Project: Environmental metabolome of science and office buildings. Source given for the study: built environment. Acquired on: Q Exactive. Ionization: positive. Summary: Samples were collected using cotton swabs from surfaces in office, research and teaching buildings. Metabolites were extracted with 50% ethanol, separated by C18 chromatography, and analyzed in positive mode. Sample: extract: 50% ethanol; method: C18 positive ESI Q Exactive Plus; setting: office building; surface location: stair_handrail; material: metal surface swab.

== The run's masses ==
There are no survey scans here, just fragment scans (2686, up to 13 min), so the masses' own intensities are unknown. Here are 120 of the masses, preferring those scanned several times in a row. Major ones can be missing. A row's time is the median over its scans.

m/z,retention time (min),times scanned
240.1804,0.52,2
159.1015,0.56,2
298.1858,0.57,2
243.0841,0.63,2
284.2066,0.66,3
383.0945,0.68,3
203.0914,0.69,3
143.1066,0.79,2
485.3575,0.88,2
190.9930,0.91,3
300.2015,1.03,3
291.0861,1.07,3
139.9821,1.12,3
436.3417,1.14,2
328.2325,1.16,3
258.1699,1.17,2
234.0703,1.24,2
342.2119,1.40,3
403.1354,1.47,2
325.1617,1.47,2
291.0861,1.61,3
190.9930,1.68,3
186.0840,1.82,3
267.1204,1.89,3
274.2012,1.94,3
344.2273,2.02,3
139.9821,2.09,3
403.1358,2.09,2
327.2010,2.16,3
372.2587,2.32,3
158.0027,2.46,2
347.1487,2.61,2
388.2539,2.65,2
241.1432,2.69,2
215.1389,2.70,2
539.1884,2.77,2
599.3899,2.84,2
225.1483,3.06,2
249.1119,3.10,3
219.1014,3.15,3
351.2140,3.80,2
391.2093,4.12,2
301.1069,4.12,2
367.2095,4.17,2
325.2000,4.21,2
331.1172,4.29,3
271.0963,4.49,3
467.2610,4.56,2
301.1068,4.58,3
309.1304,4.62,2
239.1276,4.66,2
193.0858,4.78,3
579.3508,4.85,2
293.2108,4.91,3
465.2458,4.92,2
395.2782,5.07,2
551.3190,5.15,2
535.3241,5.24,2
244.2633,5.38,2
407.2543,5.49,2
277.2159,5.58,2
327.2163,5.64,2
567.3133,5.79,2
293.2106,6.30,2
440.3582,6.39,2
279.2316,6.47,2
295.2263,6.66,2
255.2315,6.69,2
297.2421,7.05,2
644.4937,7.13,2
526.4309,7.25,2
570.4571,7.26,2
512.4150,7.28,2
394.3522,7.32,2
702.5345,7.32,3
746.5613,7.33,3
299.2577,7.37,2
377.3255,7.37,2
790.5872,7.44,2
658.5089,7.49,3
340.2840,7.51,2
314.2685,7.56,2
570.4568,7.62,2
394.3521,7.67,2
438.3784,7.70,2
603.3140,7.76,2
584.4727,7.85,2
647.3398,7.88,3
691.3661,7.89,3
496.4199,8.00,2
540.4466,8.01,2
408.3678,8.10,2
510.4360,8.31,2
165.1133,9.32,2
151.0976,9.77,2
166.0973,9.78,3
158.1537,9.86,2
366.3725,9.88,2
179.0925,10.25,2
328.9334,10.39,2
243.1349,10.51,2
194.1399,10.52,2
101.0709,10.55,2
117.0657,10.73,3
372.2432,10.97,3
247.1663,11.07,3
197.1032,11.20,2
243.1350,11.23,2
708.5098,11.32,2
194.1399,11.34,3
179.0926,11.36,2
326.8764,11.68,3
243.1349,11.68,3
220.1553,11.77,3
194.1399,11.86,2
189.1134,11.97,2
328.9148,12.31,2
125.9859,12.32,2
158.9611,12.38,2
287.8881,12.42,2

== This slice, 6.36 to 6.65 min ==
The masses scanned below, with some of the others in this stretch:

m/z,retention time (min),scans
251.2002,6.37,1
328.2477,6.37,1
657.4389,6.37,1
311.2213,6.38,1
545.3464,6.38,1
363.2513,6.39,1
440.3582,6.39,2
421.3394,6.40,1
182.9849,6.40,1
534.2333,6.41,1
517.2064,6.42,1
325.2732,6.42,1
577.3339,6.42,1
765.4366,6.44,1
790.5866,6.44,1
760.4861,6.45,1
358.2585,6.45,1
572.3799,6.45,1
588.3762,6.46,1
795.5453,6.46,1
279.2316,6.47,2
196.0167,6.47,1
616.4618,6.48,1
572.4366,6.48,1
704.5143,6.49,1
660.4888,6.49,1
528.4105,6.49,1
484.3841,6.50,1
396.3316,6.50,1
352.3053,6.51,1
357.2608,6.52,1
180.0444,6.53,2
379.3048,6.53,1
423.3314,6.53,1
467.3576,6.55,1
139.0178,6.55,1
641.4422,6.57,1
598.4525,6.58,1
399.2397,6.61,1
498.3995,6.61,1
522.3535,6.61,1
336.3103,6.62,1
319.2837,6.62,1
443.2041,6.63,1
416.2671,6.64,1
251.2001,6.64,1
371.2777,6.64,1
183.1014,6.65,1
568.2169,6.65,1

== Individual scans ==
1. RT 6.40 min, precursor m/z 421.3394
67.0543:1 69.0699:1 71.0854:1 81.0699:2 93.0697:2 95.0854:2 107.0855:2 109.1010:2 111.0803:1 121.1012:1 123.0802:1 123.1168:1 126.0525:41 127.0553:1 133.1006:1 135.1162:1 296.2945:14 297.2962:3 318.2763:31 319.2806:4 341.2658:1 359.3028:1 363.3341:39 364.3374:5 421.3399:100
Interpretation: Likely pendecamaine, CCCCCCCCCCCCCCCC(=O)NCCC[N+](C)(C)CC(=O)[O-] or a close isomer (C23H46N2O3, [M+Na]+).
Annotated peaks: 81.0699 C6H9+ | 95.0854 C7H11+ | 107.0855 C8H11+ | 109.1010 C8H13+ | 126.0525 C4H9NNaO2+ | 296.2945 C19H38NO+ | 318.2763 C19H37NNaO+ | 363.3341 C21H44N2NaO+ (C2H2O2 lost) | 421.3399 precursor

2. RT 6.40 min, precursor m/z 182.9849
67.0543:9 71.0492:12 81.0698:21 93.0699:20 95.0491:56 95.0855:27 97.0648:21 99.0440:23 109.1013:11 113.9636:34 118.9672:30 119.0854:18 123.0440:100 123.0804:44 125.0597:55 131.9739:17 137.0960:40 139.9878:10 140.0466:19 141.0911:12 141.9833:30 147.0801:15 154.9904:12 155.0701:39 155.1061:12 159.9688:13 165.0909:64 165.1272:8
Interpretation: Likely inorganic or metal-containing ion. This scan alone may not settle the call.

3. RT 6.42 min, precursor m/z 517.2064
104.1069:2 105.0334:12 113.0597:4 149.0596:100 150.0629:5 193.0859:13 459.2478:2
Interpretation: Best ion formula, uncertain: C27H33O10+. Class: Benzene and substituted derivatives.
Chance of each structure for C27H32O10 [M+H]+: O=C(CCCC(=O)OCCOCCOC(=O)c1ccccc1)OCCOCCOC(=O)c1ccccc1 (in silico): 0.15 | CC(C)(C(=O)OCCOCCOC(=O)c1ccccc1)C(=O)OCCOCCOC(=O)c1ccccc1 (in silico): 0.03 | none of these: 0.82
Annotated peaks: 105.0334 C7H5O+ | 149.0596 C9H9O2+ | 193.0859 C11H13O3+

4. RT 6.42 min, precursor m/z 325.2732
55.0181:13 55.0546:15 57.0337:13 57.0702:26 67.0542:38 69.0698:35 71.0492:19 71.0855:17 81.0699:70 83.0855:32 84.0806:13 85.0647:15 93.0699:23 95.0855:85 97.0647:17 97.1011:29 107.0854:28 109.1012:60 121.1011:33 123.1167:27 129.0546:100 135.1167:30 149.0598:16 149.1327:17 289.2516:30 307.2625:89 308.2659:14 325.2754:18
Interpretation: Mass differences fit H2O to 307.2625, 2 H2O to 289.2516. Small ions: 149.1327 C11H17+, 135.1167 C10H15+, 129.0546 C6H9O3+, 123.1167 C9H15+, 121.1011 C9H13+, 109.1012 C8H13+, 107.0854 C8H11+, 97.1011 C7H13+, 97.0647 C6H9O+, 95.0855 C7H11+, 93.0699 C7H9+, 85.0647 C5H9O+, 84.0806 C5H10N+, 83.0855 C6H11+, 81.0699 C6H9+, 71.0855 C5H11+, 71.0492 C4H7O+, 69.0698 C5H9+, 67.0542 C5H7+, 57.0702 C4H9+, 57.0337 C3H5O+, 55.0546 C4H7+, 55.0181 C3H3O+. Formula: undetermined. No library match.

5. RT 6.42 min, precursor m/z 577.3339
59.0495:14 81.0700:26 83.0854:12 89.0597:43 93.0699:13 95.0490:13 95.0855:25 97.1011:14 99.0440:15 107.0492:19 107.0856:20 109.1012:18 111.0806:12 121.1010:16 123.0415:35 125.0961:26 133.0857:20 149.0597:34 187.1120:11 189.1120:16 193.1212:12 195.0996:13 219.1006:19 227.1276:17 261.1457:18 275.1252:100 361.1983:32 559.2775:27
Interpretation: Small ions: 133.0857 C6H13O3+, 125.0961 C8H13O+, 121.1010 C9H13+, 111.0806 C7H11O+, 109.1012 C8H13+, 107.0856 C8H11+, 107.0492 C7H7O+, 99.0440 C5H7O2+, 97.1011 C7H13+, 95.0855 C7H11+, 95.0490 C6H7O+, 93.0699 C7H9+, 89.0597 C4H9O2+, 83.0854 C6H11+, 81.0700 C6H9+, 59.0495 C3H7O+. Candidate ion formulas, none certain: C30H50NaO9+ 0.28. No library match.

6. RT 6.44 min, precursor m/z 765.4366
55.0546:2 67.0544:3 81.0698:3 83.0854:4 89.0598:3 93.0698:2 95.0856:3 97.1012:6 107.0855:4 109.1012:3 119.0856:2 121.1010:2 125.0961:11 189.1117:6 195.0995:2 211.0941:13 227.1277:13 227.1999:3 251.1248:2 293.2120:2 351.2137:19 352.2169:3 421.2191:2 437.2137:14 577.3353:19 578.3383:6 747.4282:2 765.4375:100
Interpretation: Likely formula C39H66O13 ([M+Na]+, ion C39H66NaO13+).
Annotated peaks: 55.0546 C4H7+ | 67.0544 C5H7+ | 81.0698 C6H9+ | 83.0854 C6H11+ | 89.0598 C4H9O2+ | 93.0698 C7H9+ | 95.0856 C7H11+ | 97.1012 C7H13+ | 107.0855 C8H11+ | 109.1012 C8H13+ | 119.0856 C9H11+ | 121.1010 C9H13+ | 125.0961 C8H13O+ | 189.1117 C9H17O4+ | 195.0995 C9H16NaO3+ | 211.0941 C9H16NaO4+ | 227.1277 C12H19O4+ | 227.1999 C14H27O2+ | 251.1248 C12H20NaO4+ | 351.2137 C18H32NaO5+ | 421.2191 C21H34NaO7+ | 437.2137 C21H34NaO8+ | 747.4282 C39H64NaO12+ (H2O lost) | 765.4375 precursor

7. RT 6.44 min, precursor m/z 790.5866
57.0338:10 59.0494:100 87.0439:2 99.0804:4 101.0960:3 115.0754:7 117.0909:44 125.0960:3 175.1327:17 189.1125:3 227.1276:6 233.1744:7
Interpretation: [M+NH4]+ of C39H80O14, probably CC(O)COC(C)COC(C)COC(C)COC(C)COC(C)COC(C)COC(C)COC(C)COC(C)COC(C)COC(C)COC(C)CO. Class: Organooxygen compounds.
Chance of each structure for C39H80O14 [M+NH4]+: CC(O)COC(C)COC(C)COC(C)COC(C)COC(C)COC(C)COC(C)COC(C)COC(C)COC(C)COC(C)COC(C)CO: 0.76 | none of these: 0.24
Annotated peaks: 57.0338 C3H5O+ | 59.0494 C3H7O+ | 99.0804 C6H11O+ | 115.0754 C6H11O2+ | 117.0909 C6H13O2+ | 175.1327 C9H19O3+ | 227.1276 C12H19O4+ | 233.1744 C12H25O4+

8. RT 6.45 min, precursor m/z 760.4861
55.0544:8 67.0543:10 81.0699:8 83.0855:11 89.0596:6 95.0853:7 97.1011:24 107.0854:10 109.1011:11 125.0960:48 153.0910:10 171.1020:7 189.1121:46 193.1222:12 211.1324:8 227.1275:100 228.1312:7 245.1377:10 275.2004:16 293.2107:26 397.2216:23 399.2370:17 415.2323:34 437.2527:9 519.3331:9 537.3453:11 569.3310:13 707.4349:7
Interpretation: Likely formula C39H66O13 ([M+NH4]+, ion C39H70NO13+).
Annotated peaks: 55.0544 C4H7+ | 67.0543 C5H7+ | 81.0699 C6H9+ | 83.0855 C6H11+ | 89.0596 C4H9O2+ | 95.0853 C7H11+ | 97.1011 C7H13+ | 107.0854 C8H11+ | 109.1011 C8H13+ | 125.0960 C8H13O+ | 153.0910 C9H13O2+ | 171.1020 C9H15O3+ | 189.1121 C9H17O4+ | 193.1222 C12H17O2+ | 211.1324 C12H19O3+ | 227.1275 C12H19O4+ | 245.1377 C12H21O5+ | 275.2004 C18H27O2+ | 293.2107 C18H29O3+ | 397.2216 C21H33O7+ | 399.2370 C21H35O7+ | 415.2323 C21H35O8+ | 437.2527 C24H37O7+ | 569.3310 C30H49O10+ | 707.4349 C39H63O11+ (2 H2O + NH3 lost)

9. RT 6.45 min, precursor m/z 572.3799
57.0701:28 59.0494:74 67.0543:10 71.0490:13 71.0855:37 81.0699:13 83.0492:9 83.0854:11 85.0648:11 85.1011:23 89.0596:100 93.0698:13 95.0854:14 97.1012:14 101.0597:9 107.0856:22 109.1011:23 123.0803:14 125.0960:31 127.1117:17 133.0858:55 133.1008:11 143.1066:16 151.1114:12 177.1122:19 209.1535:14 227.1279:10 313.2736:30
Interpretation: Best ion formula, uncertain: C30H54NO9+. This spectrum alone may not be enough to confirm it.
Annotated peaks: 57.0701 C4H9+ | 59.0494 C3H7O+ | 67.0543 C5H7+ | 71.0490 C4H7O+ | 71.0855 C5H11+ | 81.0699 C6H9+ | 83.0492 C5H7O+ | 83.0854 C6H11+ | 85.0648 C5H9O+ | 85.1011 C6H13+ | 89.0596 C4H9O2+ | 93.0698 C7H9+ | 95.0854 C7H11+ | 97.1012 C7H13+ | 101.0597 C5H9O2+ | 107.0856 C8H11+ | 109.1011 C8H13+ | 123.0803 C8H11O+ | 125.0960 C8H13O+ | 127.1117 C8H15O+ | 133.0858 C6H13O3+ | 133.1008 C10H13+ | 143.1066 C8H15O2+ | 151.1114 C10H15O+ | 177.1122 C8H17O4+ | 209.1535 C13H21O2+ | 227.1279 C12H19O4+ | 313.2736 C19H37O3+

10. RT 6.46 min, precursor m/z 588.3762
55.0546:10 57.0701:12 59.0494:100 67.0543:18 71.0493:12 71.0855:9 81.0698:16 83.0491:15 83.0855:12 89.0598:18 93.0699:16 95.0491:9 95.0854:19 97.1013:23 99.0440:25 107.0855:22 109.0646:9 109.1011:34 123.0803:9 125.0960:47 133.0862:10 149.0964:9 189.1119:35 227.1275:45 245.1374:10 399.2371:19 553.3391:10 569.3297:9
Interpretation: Likely formula C30H50O10 ([M+NH4]+, ion C30H54NO10+).
Annotated peaks: 55.0546 C4H7+ | 57.0701 C4H9+ | 59.0494 C3H7O+ | 67.0543 C5H7+ | 71.0493 C4H7O+ | 71.0855 C5H11+ | 81.0698 C6H9+ | 83.0491 C5H7O+ | 83.0855 C6H11+ | 89.0598 C4H9O2+ | 93.0699 C7H9+ | 95.0491 C6H7O+ | 95.0854 C7H11+ | 97.1013 C7H13+ | 99.0440 C5H7O2+ | 107.0855 C8H11+ | 109.0646 C7H9O+ | 109.1011 C8H13+ | 123.0803 C8H11O+ | 125.0960 C8H13O+ | 133.0862 C6H13O3+ | 149.0964 C10H13O+ | 189.1119 C9H17O4+ | 227.1275 C12H19O4+ | 245.1374 C12H21O5+ | 399.2371 C21H35O7+

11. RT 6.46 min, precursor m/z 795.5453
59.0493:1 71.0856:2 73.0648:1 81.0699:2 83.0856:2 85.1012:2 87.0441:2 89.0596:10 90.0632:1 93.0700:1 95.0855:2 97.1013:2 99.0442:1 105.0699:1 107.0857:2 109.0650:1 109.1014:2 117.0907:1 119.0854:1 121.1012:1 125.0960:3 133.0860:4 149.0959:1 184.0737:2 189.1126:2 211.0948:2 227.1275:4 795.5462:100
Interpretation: Best ion formula, uncertain: C39H80NaO14+. This ion alone may not settle the call.
Annotated peaks: 59.0493 C3H7O+ | 71.0856 C5H11+ | 73.0648 C4H9O+ | 81.0699 C6H9+ | 83.0856 C6H11+ | 85.1012 C6H13+ | 87.0441 C4H7O2+ | 89.0596 C4H9O2+ | 93.0700 C7H9+ | 95.0855 C7H11+ | 97.1013 C7H13+ | 99.0442 C5H7O2+ | 105.0699 C8H9+ | 107.0857 C8H11+ | 109.0650 C7H9O+ | 109.1014 C8H13+ | 117.0907 C6H13O2+ | 119.0854 C9H11+ | 121.1012 C9H13+ | 125.0960 C8H13O+ | 133.0860 C6H13O3+ | 149.0959 C10H13O+ | 189.1126 C9H17O4+ | 227.1275 C12H19O4+ | 795.5462 precursor

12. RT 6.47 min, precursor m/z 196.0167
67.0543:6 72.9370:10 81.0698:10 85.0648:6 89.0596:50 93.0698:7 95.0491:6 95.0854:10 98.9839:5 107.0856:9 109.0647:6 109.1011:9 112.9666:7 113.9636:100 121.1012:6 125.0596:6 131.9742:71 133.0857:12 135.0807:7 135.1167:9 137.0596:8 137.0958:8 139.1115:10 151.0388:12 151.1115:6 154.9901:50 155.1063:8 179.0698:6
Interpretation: Reads as iron adduct ion (FeC6H10N3O+).

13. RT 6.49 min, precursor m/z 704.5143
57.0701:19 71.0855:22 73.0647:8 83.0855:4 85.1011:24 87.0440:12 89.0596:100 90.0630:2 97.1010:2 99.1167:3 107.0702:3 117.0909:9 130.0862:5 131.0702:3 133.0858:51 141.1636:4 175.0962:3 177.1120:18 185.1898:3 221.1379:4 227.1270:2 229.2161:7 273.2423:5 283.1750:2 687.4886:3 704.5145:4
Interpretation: [M+NH4]+ of C34H70O13; a weak lead is CCCCCCCCCCOCCOCCOCCOCCOCCOCCOCCOCCOCCOCCOCCOCCO or something close to it. Class: Organooxygen compounds.
Annotated peaks: 57.0701 C4H9+ | 71.0855 C5H11+ | 73.0647 C4H9O+ | 85.1011 C6H13+ | 87.0440 C4H7O2+ | 89.0596 C4H9O2+ | 117.0909 C6H13O2+ | 133.0858 C6H13O3+ | 177.1120 C8H17O4+ | 229.2161 C14H29O2+ | 273.2423 C16H33O3+ | 704.5145 precursor

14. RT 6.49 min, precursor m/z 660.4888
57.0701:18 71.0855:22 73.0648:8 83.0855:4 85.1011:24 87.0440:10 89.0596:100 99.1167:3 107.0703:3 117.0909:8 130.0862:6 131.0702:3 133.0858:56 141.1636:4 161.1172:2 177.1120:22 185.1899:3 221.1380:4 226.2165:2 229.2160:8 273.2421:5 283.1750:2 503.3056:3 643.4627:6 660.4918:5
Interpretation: [M+NH4]+ of C32H66O12; a weak lead is CCCCCCCCCCOCCOCCOCCOCCOCCOCCOCCOCCOCCOCCOCCO or something close to it. Class: Organooxygen compounds.
Annotated peaks: 57.0701 C4H9+ | 71.0855 C5H11+ | 73.0648 C4H9O+ | 85.1011 C6H13+ | 87.0440 C4H7O2+ | 89.0596 C4H9O2+ | 117.0909 C6H13O2+ | 133.0858 C6H13O3+ | 177.1120 C8H17O4+ | 229.2160 C14H29O2+ | 273.2421 C16H33O3+ | 643.4627 C32H67O12+ (NH3 lost) | 660.4918 precursor

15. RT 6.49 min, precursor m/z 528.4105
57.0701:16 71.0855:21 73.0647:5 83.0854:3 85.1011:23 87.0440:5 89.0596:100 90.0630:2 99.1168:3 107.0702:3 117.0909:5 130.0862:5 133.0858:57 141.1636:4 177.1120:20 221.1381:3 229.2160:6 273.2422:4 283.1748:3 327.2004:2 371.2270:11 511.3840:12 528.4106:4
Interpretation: Likely CCCCCCCCCCOCCOCCOCCOCCOCCOCCOCCOCCO or a close isomer (C26H54O9, [M+NH4]+). Class: Organooxygen compounds.
Annotated peaks: 57.0701 C4H9+ | 71.0855 C5H11+ | 73.0647 C4H9O+ | 85.1011 C6H13+ | 87.0440 C4H7O2+ | 89.0596 C4H9O2+ | 117.0909 C6H13O2+ | 133.0858 C6H13O3+ | 177.1120 C8H17O4+ | 229.2160 C14H29O2+ | 273.2422 C16H33O3+ | 371.2270 C16H35O9+ | 511.3840 C26H55O9+ (NH3 lost) | 528.4106 precursor

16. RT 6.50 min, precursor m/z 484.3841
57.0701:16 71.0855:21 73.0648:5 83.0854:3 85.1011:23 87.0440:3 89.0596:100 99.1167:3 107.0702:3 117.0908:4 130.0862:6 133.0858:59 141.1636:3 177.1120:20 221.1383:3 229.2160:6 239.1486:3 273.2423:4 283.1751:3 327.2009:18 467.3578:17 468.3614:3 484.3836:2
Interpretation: [M+NH4]+ of C24H50O8; a weak lead is CCCCCCCCCCOCCOCCOCCOCCOCCOCCOCCO or something close to it. Class: Organooxygen compounds.
Annotated peaks: 57.0701 C4H9+ | 71.0855 C5H11+ | 73.0648 C4H9O+ | 85.1011 C6H13+ | 89.0596 C4H9O2+ | 133.0858 C6H13O3+ | 177.1120 C8H17O4+ | 229.2160 C14H29O2+ | 327.2009 C14H31O8+ | 467.3578 C24H51O8+ (NH3 lost) | 484.3836 precursor

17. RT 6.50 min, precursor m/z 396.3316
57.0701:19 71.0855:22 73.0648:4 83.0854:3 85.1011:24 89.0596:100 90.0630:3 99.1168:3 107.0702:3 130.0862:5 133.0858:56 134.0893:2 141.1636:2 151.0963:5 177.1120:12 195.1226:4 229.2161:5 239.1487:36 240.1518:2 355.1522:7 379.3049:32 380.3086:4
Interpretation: [M+NH4]+ of C20H42O6; a weak lead is 2-[2-[2-[2-(2-decoxyethoxy)ethoxy]ethoxy]ethoxy]ethanol, CCCCCCCCCCOCCOCCOCCOCCOCCO or something close to it. Class: Organooxygen compounds.
Annotated peaks: 57.0701 C4H9+ | 71.0855 C5H11+ | 85.1011 C6H13+ | 89.0596 C4H9O2+ | 133.0858 C6H13O3+ | 151.0963 C6H15O4+ | 177.1120 C8H17O4+ | 239.1487 C10H23O6+ | 379.3049 C20H43O6+ (NH3 lost)

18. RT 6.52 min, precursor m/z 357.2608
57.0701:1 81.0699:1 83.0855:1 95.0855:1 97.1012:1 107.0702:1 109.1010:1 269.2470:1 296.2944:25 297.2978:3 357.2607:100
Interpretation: Best ion formula, uncertain: C18H38NaO5+. This scan alone may not settle the call.

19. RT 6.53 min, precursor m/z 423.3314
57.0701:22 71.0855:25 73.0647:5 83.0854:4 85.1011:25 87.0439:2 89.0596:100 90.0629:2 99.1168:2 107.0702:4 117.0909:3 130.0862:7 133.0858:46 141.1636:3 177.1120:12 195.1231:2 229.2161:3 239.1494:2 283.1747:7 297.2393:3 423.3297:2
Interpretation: [M+H]+ of C22H46O7; a weak lead is CCCCCCCCCCOCCOCCOCCOCCOCCOCCO or something close to it. Class: Organooxygen compounds.
Annotated peaks: 57.0701 C4H9+ | 71.0855 C5H11+ | 73.0647 C4H9O+ | 85.1011 C6H13+ | 89.0596 C4H9O2+ | 133.0858 C6H13O3+ | 177.1120 C8H17O4+ | 283.1747 C12H27O7+ | 423.3297 precursor

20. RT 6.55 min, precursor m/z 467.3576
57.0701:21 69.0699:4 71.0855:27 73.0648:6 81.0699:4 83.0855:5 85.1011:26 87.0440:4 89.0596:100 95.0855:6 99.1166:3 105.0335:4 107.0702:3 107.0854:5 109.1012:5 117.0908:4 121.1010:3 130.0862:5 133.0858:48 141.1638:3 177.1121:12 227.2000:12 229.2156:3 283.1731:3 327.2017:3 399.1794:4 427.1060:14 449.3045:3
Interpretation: Appears at about the same time as scan 16, and the two masses fit one molecule, C24H50O8, as [M+NH4]+ there and [M+H]+ here. The ion is then C24H51O8+.
Annotated peaks: 57.0701 C4H9+ | 71.0855 C5H11+ | 73.0648 C4H9O+ | 81.0699 C6H9+ | 83.0855 C6H11+ | 85.1011 C6H13+ | 89.0596 C4H9O2+ | 95.0855 C7H11+ | 105.0335 C7H5O+ | 107.0854 C8H11+ | 109.1012 C8H13+ | 133.0858 C6H13O3+ | 177.1121 C8H17O4+ | 227.2000 C14H27O2+

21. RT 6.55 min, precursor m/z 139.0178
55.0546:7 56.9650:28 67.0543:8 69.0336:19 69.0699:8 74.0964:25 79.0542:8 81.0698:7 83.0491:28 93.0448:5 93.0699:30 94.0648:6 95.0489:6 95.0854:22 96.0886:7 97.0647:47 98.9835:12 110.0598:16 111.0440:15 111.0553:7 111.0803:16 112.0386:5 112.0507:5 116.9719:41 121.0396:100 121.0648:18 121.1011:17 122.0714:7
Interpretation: Small ions: 55.0546 C4H7+. Formula: undetermined. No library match.

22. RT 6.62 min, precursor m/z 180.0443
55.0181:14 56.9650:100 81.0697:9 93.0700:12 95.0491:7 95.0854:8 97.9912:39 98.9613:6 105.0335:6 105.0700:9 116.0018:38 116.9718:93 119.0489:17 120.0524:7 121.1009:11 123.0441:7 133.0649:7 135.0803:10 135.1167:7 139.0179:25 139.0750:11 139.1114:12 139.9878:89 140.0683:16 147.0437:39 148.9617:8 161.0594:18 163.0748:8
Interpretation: Small ions: 105.0700 C8H9+, 55.0181 C3H3O+. Formula: undetermined. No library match.

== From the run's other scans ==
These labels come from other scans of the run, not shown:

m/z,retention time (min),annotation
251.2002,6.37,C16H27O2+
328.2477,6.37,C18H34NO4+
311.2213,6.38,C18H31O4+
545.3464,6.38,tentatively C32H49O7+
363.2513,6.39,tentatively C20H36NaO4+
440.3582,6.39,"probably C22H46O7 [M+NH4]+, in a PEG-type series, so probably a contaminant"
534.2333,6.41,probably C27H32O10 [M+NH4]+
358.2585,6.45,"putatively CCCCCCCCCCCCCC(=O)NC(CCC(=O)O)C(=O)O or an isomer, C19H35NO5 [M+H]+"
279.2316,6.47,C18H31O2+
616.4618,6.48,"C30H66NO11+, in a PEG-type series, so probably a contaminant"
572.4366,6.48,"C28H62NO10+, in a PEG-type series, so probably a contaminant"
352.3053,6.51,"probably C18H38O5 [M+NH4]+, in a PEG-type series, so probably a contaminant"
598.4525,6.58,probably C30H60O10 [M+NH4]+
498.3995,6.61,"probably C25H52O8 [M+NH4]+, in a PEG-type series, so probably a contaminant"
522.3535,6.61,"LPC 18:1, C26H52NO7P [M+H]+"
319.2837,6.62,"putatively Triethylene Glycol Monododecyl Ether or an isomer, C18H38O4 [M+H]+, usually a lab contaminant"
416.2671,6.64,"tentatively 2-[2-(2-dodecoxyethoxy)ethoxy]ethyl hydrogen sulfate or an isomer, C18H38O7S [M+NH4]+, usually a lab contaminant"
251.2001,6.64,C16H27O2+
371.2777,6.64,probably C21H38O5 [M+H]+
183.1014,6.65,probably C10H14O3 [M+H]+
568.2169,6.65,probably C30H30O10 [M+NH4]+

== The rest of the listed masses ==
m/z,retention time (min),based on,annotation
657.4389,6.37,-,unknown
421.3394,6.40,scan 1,"likely pendecamaine or an isomer, C23H46N2O3 [M+Na]+, usually a lab contaminant"
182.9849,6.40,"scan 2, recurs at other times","probably an inorganic or metal-containing ion (perhaps background, or a peak's tail)"
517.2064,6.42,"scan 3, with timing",probably [M+H]+ of the molecule that gives 534.2333 (C27H32O10)
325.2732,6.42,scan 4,unknown
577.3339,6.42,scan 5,unknown
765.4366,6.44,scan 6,probably C39H66O13 [M+Na]+
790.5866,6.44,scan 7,"likely CC(O)COC(C)COC(C)COC(C)COC(C)COC(C)COC(C)COC(C)COC(C)COC(C)COC(C)COC(C)COC(C)CO, C39H80O14 [M+NH4]+, usually a lab contaminant"
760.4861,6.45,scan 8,probably C39H66O13 [M+NH4]+
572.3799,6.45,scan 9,tentatively C30H54NO9+
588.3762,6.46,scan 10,probably C30H50O10 [M+NH4]+
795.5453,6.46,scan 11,tentatively C39H80NaO14+
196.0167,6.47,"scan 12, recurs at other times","probably an iron adduct ion (perhaps background, or a peak's tail)"
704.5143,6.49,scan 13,"tentatively CCCCCCCCCCOCCOCCOCCOCCOCCOCCOCCOCCOCCOCCOCCOCCO or an isomer, C34H70O13 [M+NH4]+, usually a lab contaminant"
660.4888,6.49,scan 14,"tentatively CCCCCCCCCCOCCOCCOCCOCCOCCOCCOCCOCCOCCOCCOCCO or an isomer, C32H66O12 [M+NH4]+, usually a lab contaminant"
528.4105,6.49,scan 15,"likely CCCCCCCCCCOCCOCCOCCOCCOCCOCCOCCOCCO or an isomer, C26H54O9 [M+NH4]+, usually a lab contaminant"
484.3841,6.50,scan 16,"tentatively CCCCCCCCCCOCCOCCOCCOCCOCCOCCOCCO or an isomer, C24H50O8 [M+NH4]+, usually a lab contaminant"
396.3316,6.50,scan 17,"tentatively 2-[2-[2-[2-(2-decoxyethoxy)ethoxy]ethoxy]ethoxy]ethanol or an isomer, C20H42O6 [M+NH4]+, usually a lab contaminant"
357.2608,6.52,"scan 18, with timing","probably [M+Na]+ of the molecule that gives 352.3053 (C18H38O5), in a PEG-type series, so probably a contaminant"
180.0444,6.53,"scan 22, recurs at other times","unknown (perhaps background, or a peak's tail)"
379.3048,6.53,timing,"probably [M+H]+ of the molecule that gives 396.3316 (C20H42O6), usually a lab contaminant"
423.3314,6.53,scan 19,"tentatively CCCCCCCCCCOCCOCCOCCOCCOCCOCCO or an isomer, C22H46O7 [M+H]+, usually a lab contaminant"
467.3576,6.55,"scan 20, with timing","probably [M+H]+ of the molecule that gives 484.3841 (tentatively CCCCCCCCCCOCCOCCOCCOCCOCCOCCOCCO or an isomer), usually a lab contaminant"
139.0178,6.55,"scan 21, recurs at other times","unknown (perhaps background, or a peak's tail)"
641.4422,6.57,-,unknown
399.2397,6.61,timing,"probably [M+H]+ of the molecule that gives 416.2671 (C18H38O7S), usually a lab contaminant"
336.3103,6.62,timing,"probably [M+NH4]+ of the molecule that gives 319.2837 (putatively Triethylene Glycol Monododecyl Ether or an isomer), usually a lab contaminant"
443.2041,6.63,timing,"probably [M+2Na-H]+ of the molecule that gives 416.2671 (C18H38O7S), usually a lab contaminant"

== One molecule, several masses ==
- At 6.41 min, 2 masses probably come from one molecule, C27H32O10: 534.2333 [M+NH4]+ and 517.2064 [M+H]+.
- At 6.50 min, 2 masses probably come from one molecule, tentatively CCCCCCCCCCOCCOCCOCCOCCOCCOCCOCCO or an isomer (C24H50O8), usually a lab contaminant: 484.3841 [M+NH4]+ and 467.3576 [M+H]+.
- At 6.50 min, 2 masses probably come from one molecule, tentatively 2-[2-[2-[2-(2-decoxyethoxy)ethoxy]ethoxy]ethoxy]ethanol or an isomer (C20H42O6), usually a lab contaminant: 396.3316 [M+NH4]+ and 379.3048 [M+H]+.
- At 6.51 min, 2 masses probably come from one molecule, C18H38O5, in a PEG-type series, so probably a contaminant: 352.3053 [M+NH4]+ and 357.2608 [M+Na]+.
- At 6.62 min, 2 masses probably come from one molecule, putatively Triethylene Glycol Monododecyl Ether or an isomer (C18H38O4), usually a lab contaminant: 319.2837 [M+H]+ and 336.3103 [M+NH4]+.
- At 6.64 min, 3 masses probably come from one molecule, tentatively 2-[2-(2-dodecoxyethoxy)ethoxy]ethyl hydrogen sulfate or an isomer (C18H38O7S), usually a lab contaminant: 416.2671 [M+NH4]+, 399.2397 [M+H]+ and 443.2041 [M+2Na-H]+.